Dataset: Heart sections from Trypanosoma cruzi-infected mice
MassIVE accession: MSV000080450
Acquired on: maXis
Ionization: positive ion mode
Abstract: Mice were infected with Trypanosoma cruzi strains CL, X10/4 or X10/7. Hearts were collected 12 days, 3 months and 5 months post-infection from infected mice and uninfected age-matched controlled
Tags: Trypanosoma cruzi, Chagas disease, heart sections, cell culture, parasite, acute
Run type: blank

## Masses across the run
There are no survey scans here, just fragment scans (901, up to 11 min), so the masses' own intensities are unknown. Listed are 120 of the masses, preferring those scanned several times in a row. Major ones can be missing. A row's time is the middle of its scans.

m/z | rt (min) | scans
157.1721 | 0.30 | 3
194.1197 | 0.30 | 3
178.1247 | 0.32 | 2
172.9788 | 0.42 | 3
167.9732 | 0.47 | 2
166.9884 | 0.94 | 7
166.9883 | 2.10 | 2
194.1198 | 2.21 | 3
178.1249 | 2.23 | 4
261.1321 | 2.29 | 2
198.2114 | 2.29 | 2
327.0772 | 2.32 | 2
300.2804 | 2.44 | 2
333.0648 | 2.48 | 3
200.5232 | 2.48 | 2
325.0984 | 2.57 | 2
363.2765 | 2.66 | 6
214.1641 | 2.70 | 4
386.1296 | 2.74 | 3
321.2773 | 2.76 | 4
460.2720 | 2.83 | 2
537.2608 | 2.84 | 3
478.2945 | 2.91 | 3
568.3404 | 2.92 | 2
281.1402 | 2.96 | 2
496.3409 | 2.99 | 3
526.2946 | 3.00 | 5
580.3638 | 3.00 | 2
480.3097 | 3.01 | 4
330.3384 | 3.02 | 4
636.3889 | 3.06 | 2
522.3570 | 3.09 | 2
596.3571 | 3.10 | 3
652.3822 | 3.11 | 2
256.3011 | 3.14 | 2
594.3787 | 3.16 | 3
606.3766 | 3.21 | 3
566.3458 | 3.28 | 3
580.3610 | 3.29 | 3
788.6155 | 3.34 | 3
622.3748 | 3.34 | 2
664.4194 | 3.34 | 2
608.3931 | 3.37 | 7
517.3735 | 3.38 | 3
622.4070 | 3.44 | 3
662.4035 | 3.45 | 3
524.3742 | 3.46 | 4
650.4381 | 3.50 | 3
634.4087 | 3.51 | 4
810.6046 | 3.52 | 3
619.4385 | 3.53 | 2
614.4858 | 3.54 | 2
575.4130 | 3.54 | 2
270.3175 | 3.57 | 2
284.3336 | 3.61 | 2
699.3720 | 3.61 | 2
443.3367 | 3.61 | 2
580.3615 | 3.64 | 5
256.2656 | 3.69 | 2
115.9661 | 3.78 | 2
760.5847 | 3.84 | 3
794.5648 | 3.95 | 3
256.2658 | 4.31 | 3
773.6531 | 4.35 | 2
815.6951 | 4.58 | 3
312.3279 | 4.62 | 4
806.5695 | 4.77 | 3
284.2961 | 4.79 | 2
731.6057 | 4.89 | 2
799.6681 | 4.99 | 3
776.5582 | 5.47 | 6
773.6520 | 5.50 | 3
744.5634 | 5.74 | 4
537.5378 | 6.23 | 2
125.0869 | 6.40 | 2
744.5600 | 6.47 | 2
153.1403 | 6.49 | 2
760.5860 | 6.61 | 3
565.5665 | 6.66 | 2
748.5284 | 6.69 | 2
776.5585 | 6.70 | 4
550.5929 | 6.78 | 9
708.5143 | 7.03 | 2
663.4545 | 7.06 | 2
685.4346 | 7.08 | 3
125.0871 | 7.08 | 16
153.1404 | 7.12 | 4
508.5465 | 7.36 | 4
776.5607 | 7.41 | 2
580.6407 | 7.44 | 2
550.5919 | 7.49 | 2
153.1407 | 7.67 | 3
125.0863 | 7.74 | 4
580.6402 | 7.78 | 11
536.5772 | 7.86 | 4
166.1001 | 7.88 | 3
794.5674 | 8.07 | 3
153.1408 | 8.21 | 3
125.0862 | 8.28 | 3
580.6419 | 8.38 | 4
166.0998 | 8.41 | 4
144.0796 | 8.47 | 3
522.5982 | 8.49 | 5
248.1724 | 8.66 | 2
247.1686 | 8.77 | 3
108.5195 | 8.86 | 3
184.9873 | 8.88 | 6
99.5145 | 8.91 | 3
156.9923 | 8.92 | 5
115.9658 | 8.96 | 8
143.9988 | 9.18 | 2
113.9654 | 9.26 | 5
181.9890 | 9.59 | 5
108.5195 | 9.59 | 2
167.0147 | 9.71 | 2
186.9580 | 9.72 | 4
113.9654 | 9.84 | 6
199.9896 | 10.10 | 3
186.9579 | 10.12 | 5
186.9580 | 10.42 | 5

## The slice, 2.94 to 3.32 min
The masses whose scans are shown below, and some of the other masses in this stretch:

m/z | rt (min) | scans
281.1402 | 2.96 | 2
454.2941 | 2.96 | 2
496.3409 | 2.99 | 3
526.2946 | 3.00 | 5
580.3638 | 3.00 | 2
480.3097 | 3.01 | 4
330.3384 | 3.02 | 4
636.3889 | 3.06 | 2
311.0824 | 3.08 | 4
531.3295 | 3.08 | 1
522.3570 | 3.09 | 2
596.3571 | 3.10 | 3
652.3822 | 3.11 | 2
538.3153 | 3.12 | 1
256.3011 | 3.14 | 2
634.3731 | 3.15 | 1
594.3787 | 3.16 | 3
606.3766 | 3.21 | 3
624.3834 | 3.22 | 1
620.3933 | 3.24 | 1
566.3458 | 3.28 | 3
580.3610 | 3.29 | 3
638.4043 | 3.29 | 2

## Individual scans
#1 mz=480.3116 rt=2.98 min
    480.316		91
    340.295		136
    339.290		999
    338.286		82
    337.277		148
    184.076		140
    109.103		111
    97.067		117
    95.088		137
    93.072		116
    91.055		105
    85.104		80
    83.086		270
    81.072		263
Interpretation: Losses from the precursor: C2H8NO4P to 339.290. Peaks explained: 339.290 C21H39O3+, 184.076 C12H10NO+, 109.103 C8H13+, 83.086 C6H11+. Ion formula probably C23H47NO7P+. Estimated probability 0.62.

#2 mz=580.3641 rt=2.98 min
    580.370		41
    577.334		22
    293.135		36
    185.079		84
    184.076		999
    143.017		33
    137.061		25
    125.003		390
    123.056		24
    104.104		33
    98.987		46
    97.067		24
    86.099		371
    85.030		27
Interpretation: Likely formula C28H54NO9P ([M+H]+, ion C28H55NO9P+). A better scan would help confirm this. Estimated probability 0.80.

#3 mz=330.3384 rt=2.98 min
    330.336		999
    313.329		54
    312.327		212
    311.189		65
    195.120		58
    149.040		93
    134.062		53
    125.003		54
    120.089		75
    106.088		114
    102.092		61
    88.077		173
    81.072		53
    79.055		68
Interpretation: Losses from the precursor: H2O to 312.327. Peaks explained: 312.327 C20H42NO+, 102.092 C5H12NO+, 88.077 C4H10NO+, 79.055 C6H7+. Ion formula probably C20H44NO2+.

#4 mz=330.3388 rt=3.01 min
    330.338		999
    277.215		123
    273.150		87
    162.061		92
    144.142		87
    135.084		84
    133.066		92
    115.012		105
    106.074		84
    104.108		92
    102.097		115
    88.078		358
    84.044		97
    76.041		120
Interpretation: Ion formula probably C20H44NO2+. A better scan would help confirm this.

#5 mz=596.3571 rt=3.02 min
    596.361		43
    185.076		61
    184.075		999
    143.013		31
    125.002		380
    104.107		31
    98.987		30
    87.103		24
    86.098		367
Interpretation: Likely the lipid PC 20:1;O2 (C28H54NO10P, [M+H]+). Estimated probability 0.78.

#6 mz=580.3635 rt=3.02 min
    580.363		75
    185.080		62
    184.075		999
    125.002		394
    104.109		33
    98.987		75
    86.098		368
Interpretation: Likely formula C28H54NO9P ([M+H]+, ion C28H55NO9P+). Estimated probability 0.93. Class: Glycerophospholipids.

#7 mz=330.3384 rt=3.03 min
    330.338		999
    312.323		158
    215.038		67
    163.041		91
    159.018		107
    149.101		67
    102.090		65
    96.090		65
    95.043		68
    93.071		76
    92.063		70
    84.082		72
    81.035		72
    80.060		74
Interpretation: Ion formula probably C20H44NO2+. A better scan would help confirm this.

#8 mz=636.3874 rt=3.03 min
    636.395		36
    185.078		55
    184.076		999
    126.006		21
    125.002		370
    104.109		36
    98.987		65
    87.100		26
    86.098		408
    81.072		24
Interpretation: Ion formula C31H59NO10P+; adduct and structure open. Estimated probability 0.93. Class: Glycerophospholipids. A better scan would help confirm this.

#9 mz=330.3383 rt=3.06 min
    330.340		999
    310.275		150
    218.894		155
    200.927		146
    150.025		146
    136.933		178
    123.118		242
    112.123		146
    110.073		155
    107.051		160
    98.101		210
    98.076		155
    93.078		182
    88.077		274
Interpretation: Ion formula probably C20H44NO2+. A better scan would help confirm this. Much of the strong signal is not assigned to this ion.

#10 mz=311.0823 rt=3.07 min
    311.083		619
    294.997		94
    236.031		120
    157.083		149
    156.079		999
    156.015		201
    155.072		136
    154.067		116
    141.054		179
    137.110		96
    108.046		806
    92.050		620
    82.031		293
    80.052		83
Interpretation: Assigned ions: 155.072 C8H11O3+, 141.054 C7H9O3+, 92.050 C6H6N+. [M+H]+ of C12H14N4O4S, probably Sulfadimethoxine, COc1cc(NS(=O)(=O)c2ccc(N)cc2)nc(OC)n1. Estimated probability 0.76. Class: Benzene and substituted derivatives.
Ranked candidates for C12H14N4O4S [M+H]+:
  0.76 Sulfadimethoxine, COc1cc(NS(=O)(=O)c2ccc(N)cc2)nc(OC)n1
  0.19 sulphamoprine, COc1cc(OC)nc(NS(=O)(=O)c2ccc(N)cc2)n1
  0.05 other

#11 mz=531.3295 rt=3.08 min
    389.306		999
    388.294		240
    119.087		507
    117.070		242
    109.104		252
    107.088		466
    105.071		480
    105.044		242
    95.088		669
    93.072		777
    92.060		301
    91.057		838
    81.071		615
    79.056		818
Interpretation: Ion formula probably C27H49NO7P+. The selected precursor is its M+1 isotope peak.

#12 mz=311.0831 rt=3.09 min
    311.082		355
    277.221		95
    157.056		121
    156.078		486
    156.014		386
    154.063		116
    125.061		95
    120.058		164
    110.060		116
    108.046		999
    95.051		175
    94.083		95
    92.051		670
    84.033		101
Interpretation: Assigned ions: 110.060 C6H8NO+, 108.046 C6H6NO+. Likely Sulfadimethoxine, COc1cc(NS(=O)(=O)c2ccc(N)cc2)nc(OC)n1 or a close isomer (C12H14N4O4S, [M+H]+). Estimated probability 0.89.
Ranked candidates for C12H14N4O4S [M+H]+:
  0.35 Sulfadimethoxine, COc1cc(NS(=O)(=O)c2ccc(N)cc2)nc(OC)n1
  0.28 Sulfadoxine, COc1ncnc(NS(=O)(=O)c2ccc(N)cc2)c1OC
  0.05 sulphamoprine, COc1cc(OC)nc(NS(=O)(=O)c2ccc(N)cc2)n1
  0.32 other

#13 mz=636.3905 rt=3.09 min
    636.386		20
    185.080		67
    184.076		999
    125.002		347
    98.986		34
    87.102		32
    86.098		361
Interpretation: Ion formula probably C31H59NO10P+.

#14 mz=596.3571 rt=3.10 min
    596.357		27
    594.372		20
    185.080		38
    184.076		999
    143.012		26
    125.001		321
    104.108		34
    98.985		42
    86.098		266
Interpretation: Fragment formulas: 184.076 C12H10NO+, 98.985 H4O4P+. Likely the lipid PC 20:1;O2 (C28H54NO10P, [M+H]+). Estimated probability 0.77.

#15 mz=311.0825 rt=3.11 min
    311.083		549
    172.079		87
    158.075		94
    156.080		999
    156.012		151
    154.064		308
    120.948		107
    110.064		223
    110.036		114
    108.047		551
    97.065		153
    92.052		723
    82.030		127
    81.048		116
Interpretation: Fragments: 156.080 C11H10N+, 108.047 C3H10NOS+. [M+H]+ of C12H14N4O4S, probably Sulfadimethoxine, COc1cc(NS(=O)(=O)c2ccc(N)cc2)nc(OC)n1. Estimated probability 0.77.
Ranked candidates for C12H14N4O4S [M+H]+:
  0.77 Sulfadimethoxine, COc1cc(NS(=O)(=O)c2ccc(N)cc2)nc(OC)n1
  0.15 sulphamoprine, COc1cc(OC)nc(NS(=O)(=O)c2ccc(N)cc2)n1
  0.08 other

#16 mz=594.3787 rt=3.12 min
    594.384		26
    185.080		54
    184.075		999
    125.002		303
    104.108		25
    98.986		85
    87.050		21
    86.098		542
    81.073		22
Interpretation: Likely the lipid PC 21:1;O (C29H57NO9P, [M]+). Estimated probability 0.83.

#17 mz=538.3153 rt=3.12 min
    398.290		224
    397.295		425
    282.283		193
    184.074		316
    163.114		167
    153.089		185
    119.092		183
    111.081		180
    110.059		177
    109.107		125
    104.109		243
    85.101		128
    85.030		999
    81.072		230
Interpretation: Losses from the precursor: C2H8NO4P to 397.295. Fragment formulas: 398.290 C22H40NO5+, 397.295 C23H41O5+, 184.074 C5H15NO4P+, 111.081 C7H11O+. Ion formula probably C25H49NO9P+.

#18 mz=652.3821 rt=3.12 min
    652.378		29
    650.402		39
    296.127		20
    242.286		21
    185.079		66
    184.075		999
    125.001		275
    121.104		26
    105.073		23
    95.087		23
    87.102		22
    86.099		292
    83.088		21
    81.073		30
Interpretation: Ion formula probably C31H59NO11P+.

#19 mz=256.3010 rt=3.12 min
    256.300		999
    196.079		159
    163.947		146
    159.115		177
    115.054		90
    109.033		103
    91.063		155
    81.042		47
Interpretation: Ion formula probably C17H38N+. A better scan would help confirm this.

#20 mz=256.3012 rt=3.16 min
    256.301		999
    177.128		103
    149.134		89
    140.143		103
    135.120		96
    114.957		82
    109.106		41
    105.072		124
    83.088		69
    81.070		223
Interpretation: Ion formula probably C17H38N+. A better scan would help confirm this.

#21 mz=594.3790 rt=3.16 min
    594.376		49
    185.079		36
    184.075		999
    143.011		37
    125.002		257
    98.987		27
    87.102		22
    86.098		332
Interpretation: Likely the lipid PC 21:1;O (C29H57NO9P, [M]+). Estimated probability 0.83.

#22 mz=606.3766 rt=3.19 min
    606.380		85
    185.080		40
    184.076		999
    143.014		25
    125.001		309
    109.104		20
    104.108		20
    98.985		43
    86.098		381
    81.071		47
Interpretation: Assigned ions: 184.076 C12H10NO+, 81.071 C6H9+. Tentatively the lipid PC 22:2;O (C30H56NO9P, [M+H]+). Estimated probability 0.55.

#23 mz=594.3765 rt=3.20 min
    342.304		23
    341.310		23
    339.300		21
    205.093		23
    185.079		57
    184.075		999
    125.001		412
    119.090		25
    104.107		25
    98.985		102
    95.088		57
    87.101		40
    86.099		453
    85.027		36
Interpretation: Tentatively the lipid PC 21:1;O (C29H56NO9P, [M+H]+). Estimated probability 0.51.

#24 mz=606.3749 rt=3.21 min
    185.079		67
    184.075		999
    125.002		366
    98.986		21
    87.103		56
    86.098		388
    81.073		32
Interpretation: Tentatively the lipid PC 22:2;O (C30H56NO9P, [M+H]+). Estimated probability 0.55.

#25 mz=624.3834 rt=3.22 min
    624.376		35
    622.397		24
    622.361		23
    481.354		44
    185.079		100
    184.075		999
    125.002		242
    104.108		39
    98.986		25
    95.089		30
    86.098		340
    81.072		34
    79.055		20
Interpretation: Assigned product ions: 481.354 C28H49O6+, 184.075 C12H10NO+. Tentatively the lipid PC 22:1;O2 (C30H58NO10P, [M+H]+). Estimated probability 0.91.

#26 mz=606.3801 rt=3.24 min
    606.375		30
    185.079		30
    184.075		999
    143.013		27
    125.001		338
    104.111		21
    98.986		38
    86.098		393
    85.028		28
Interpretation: Elutes with scan 25, and the two masses fit one molecule, C30H58NO10P, as [M+H]+ there and [M+H-H2O]+ here. From this scan alone: Tentatively the lipid PC 22:2;O (C30H56NO9P, [M+H]+). Estimated probability 0.55.

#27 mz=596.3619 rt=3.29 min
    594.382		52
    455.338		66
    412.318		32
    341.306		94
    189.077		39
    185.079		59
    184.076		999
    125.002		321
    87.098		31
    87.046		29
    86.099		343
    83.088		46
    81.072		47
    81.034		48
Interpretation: Fragment formulas: 455.338 C26H47O6+, 341.306 C21H41O3+, 184.076 C12H10NO+, 81.034 C5H5O+. Ion formula probably C28H55NO10P+. Estimated probability 0.87. Class: Glycerophospholipids.

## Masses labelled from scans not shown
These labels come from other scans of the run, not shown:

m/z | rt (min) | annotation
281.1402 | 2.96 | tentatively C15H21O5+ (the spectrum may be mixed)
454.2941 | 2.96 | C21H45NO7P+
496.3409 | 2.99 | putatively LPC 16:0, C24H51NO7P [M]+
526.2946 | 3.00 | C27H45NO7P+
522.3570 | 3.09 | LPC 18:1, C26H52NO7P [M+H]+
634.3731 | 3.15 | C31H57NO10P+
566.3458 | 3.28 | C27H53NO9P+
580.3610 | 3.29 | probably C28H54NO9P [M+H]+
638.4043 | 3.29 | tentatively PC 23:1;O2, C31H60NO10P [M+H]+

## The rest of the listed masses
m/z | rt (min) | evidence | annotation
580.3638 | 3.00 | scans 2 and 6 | probably C28H54NO9P [M+H]+
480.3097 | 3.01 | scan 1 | tentatively C23H47NO7P+
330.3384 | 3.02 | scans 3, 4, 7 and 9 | tentatively C20H44NO2+
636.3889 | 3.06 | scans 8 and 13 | probably C31H59NO10P+
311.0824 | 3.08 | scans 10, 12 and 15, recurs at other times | likely Sulfadimethoxine, C12H14N4O4S [M+H]+, often an added standard (perhaps background, or a peak's tail)
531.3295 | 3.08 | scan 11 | perhaps an isotope peak of C27H49NO7P+
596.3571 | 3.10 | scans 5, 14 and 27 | likely PC 20:1;O2, C28H54NO10P [M+H]+
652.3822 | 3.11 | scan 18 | tentatively C31H59NO11P+
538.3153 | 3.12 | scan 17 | tentatively C25H49NO9P+
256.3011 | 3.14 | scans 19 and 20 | tentatively C17H38N+
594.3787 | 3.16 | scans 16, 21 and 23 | likely PC 21:1;O, C29H57NO9P [M]+
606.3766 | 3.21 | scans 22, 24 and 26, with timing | tentatively PC 22:2;O, C30H56NO9P [M+H]+, though it may just be [M+H-H2O]+ of the molecule that gives 624.3834 (tentatively PC 22:1;O2)
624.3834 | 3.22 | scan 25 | tentatively PC 22:1;O2, C30H58NO10P [M+H]+
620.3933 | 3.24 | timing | probably [M+H-H2O]+ of the molecule that gives 638.4043 (tentatively PC 23:1;O2)

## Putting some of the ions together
- At 3.29 min, 2 masses probably come from one molecule, tentatively PC 23:1;O2 (C31H60NO10P): 638.4043 [M+H]+ and 620.3933 [M+H-H2O]+.